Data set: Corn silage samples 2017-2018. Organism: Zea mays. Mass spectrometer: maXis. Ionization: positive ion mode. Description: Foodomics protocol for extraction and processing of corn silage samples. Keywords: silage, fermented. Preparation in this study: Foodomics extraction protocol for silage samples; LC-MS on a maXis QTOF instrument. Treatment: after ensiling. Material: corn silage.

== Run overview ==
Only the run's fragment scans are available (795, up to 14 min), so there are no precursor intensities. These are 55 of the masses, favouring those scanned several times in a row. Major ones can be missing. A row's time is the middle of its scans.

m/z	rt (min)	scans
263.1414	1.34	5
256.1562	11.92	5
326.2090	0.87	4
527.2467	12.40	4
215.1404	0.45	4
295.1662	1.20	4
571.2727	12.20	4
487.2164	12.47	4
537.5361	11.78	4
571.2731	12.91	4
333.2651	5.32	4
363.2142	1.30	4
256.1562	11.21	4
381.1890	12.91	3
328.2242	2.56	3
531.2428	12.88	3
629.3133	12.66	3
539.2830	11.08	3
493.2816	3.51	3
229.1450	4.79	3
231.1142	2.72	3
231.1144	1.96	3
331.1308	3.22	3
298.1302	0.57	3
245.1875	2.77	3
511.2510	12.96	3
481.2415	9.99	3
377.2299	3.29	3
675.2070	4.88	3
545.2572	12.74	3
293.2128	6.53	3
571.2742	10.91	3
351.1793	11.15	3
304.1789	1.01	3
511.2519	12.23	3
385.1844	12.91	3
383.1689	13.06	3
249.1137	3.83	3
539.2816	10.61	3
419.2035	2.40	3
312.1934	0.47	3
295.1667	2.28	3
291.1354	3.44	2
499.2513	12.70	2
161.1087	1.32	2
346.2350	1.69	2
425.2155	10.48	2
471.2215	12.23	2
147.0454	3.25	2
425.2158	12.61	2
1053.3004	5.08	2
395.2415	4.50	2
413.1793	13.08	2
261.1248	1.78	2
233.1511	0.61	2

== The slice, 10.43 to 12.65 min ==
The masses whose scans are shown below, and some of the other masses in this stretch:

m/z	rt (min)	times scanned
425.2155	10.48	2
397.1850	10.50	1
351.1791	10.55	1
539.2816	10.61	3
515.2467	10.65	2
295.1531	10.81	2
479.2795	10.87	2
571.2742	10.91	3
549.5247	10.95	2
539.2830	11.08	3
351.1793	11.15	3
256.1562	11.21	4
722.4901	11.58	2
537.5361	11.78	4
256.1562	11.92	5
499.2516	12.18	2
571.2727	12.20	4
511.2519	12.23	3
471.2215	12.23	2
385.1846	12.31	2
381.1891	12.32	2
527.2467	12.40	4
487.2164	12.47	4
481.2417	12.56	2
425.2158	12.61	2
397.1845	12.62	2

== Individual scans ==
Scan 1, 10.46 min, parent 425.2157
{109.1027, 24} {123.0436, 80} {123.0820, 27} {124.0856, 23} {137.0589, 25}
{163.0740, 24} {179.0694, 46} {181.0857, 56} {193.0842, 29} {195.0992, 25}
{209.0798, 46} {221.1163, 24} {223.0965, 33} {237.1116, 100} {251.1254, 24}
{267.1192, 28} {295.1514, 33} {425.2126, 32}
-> Ion C20H34NaO8+, likely [M+Na]+ of C20H34O8; structure open. Confidence 0.86.
Peaks:
109.1027 = C8H13+
123.0436 = C5H8NaO2+
123.0820 = C8H11O+
137.0589 = C6H10NaO2+
163.0740 = C8H12NaO2+
179.0694 = C8H12NaO3+
181.0857 = C8H14NaO3+
193.0842 = C9H14NaO3+
209.0798 = C9H14NaO4+
221.1163 = C11H18NaO3+
223.0965 = C10H16NaO4+
237.1116 = C11H18NaO4+

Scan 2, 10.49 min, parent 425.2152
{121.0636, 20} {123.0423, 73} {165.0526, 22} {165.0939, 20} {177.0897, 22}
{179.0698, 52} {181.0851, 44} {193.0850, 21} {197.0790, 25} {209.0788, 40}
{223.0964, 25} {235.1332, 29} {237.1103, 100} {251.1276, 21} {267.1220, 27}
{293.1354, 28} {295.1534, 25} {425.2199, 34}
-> Ion C20H34NaO8+, likely [M+Na]+ of C20H34O8; structure open. A better scan would help confirm this. Confidence 0.85.
Peaks:
121.0636 = C6H10NaO+
123.0423 = C5H8NaO2+
165.0526 = C7H10NaO3+
165.0939 = C10H13O2+
177.0897 = C9H14NaO2+
179.0698 = C8H12NaO3+
181.0851 = C8H14NaO3+
193.0850 = C9H14NaO3+
197.0790 = C8H14NaO4+
209.0788 = C9H14NaO4+
223.0964 = C10H16NaO4+
237.1103 = C11H18NaO4+
251.1276 = C12H20NaO4+
267.1220 = C12H20NaO5+
295.1534 = C14H24NaO5+
425.2199 = C20H34NaO8+ (precursor)

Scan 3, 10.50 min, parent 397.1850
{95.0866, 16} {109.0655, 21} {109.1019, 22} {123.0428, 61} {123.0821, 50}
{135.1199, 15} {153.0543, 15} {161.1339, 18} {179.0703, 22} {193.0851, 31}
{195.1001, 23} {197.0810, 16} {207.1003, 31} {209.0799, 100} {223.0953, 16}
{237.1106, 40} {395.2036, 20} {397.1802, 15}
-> Fragments with one fitting formula: 161.1339 C12H17+, 109.1019 C8H13+, 95.0866 C7H11+.

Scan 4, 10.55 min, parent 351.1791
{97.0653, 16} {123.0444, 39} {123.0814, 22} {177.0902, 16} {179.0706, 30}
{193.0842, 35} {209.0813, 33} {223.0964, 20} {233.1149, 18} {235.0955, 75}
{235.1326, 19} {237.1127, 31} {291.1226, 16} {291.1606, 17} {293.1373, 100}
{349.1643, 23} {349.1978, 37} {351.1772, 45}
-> Ion C17H28NaO6+, likely [M+Na]+ of C17H28O6; structure open. Confidence 0.81.
Peaks:
97.0653 = C6H9O+
123.0444 = C7H7O2+
123.0814 = C8H11O+
177.0902 = C9H14NaO2+
193.0842 = C9H14NaO3+
223.0964 = C10H16NaO4+
235.0955 = C11H16NaO4+
235.1326 = C12H20NaO3+
291.1226 = C14H20NaO5+ loss of C3H8O
293.1373 = C14H22NaO5+ loss of C3H6O
351.1772 = C17H28NaO6+ (precursor)

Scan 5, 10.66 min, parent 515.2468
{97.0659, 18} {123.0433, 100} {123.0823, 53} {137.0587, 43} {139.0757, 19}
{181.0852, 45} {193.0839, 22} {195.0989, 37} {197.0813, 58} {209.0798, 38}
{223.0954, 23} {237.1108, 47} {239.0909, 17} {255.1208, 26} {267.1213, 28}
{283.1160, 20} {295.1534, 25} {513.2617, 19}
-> Best ion formula, uncertain: C21H35N6O9+. This spectrum alone may not be enough to confirm it. Confidence 0.63.
Peaks:
97.0659 = C6H9O+
123.0823 = C8H11O+
139.0757 = C8H11O2+
181.0852 = C6H9N6O+
195.0989 = C6H15N2O5+

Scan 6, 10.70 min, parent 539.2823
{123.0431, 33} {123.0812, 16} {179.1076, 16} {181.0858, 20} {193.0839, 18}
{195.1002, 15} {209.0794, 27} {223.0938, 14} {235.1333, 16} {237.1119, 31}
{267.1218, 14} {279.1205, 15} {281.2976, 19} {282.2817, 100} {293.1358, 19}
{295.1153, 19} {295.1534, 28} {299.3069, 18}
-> Unassigned.

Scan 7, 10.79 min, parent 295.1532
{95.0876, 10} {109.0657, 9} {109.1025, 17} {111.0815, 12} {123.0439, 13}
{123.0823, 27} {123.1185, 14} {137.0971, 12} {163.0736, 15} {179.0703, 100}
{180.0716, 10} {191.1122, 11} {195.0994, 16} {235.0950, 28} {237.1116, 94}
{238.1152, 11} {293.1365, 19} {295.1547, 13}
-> Best ion formula, uncertain: C16H23O5+. This spectrum alone may not be enough to confirm it.

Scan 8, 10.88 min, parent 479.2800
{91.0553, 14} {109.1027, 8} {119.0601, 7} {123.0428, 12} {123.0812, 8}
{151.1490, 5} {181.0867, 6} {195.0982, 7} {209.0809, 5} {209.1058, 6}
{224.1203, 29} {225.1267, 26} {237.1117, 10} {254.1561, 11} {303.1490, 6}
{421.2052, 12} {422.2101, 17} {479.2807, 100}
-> Fragments with one fitting formula: 109.1027 C8H13+, 91.0553 C7H7+. Commonly read as 91.0553 (benzyl or tropylium), though other structures fit.

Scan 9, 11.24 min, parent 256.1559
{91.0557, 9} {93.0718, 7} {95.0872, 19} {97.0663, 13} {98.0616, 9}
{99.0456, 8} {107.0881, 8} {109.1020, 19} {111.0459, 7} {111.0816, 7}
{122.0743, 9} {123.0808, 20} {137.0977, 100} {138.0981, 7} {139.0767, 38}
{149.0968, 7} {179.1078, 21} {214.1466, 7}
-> The ion is C13H22NO4+. Confidence 0.97.
Peaks:
91.0557 = C7H7+
93.0718 = C7H9+
95.0872 = C7H11+
97.0663 = C6H9O+
98.0616 = C5H8NO+
99.0456 = C5H7O2+
109.1020 = C8H13+
111.0459 = C6H7O2+
111.0816 = C7H11O+
123.0808 = C8H11O+
137.0977 = C9H13O+
139.0767 = C8H11O2+
149.0968 = C10H13O+
179.1078 = C11H15O2+ loss of C2H7NO2
214.1466 = C11H20NO3+ loss of C2H2O

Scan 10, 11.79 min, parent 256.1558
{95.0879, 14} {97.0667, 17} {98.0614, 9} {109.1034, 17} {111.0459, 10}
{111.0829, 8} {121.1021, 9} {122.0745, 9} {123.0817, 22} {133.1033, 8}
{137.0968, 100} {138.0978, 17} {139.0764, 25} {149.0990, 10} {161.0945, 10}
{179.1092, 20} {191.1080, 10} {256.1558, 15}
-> The ion is C13H22NO4+. Confidence 0.97.
Peaks:
97.0667 = C6H9O+
98.0614 = C5H8NO+
109.1034 = C8H13+
111.0459 = C6H7O2+
121.1021 = C9H13+
123.0817 = C8H11O+
133.1033 = C10H13+
137.0968 = C9H13O+
139.0764 = C8H11O2+
179.1092 = C11H15O2+ loss of C2H7NO2
191.1080 = C12H15O2+
256.1558 = C13H22NO4+ (precursor)

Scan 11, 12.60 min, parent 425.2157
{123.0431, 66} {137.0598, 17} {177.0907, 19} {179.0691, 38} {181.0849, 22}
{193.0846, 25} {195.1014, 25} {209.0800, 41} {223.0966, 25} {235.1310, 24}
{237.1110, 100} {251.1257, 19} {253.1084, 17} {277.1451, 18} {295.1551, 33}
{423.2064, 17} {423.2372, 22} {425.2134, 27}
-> Ion C20H34NaO8+, likely [M+Na]+ of C20H34O8; structure open. Confidence 0.90.
Peaks:
123.0431 = C5H8NaO2+
177.0907 = C9H14NaO2+
179.0691 = C8H12NaO3+
181.0849 = C8H14NaO3+
193.0846 = C9H14NaO3+
195.1014 = C9H16NaO3+
209.0800 = C9H14NaO4+
223.0966 = C10H16NaO4+
235.1310 = C12H20NaO3+
237.1110 = C11H18NaO4+
251.1257 = C12H20NaO4+
277.1451 = C14H22NaO4+

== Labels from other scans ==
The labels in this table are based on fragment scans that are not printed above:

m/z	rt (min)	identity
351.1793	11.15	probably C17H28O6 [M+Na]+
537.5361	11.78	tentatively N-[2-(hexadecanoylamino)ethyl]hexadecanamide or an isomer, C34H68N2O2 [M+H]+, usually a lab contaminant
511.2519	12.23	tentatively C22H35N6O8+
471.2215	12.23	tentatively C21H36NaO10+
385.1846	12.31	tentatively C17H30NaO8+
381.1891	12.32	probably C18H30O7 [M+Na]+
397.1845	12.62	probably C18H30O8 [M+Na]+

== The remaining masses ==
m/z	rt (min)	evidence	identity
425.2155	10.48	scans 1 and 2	probably C20H34O8 [M+Na]+
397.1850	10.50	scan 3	unlabelled
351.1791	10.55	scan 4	probably C17H28O6 [M+Na]+
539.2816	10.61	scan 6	unlabelled
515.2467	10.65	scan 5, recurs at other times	tentatively C21H35N6O9+ (perhaps background, or a peak's tail)
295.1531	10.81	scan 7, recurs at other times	tentatively C16H23O5+ (perhaps background, or a peak's tail)
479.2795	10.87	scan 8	unlabelled
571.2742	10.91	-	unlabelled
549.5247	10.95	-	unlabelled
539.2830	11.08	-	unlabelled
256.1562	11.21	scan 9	C13H22NO4+
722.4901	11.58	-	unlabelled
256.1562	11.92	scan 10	C13H22NO4+
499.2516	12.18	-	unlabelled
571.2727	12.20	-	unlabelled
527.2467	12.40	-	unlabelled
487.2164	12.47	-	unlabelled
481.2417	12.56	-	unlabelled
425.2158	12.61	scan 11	probably C20H34O8 [M+Na]+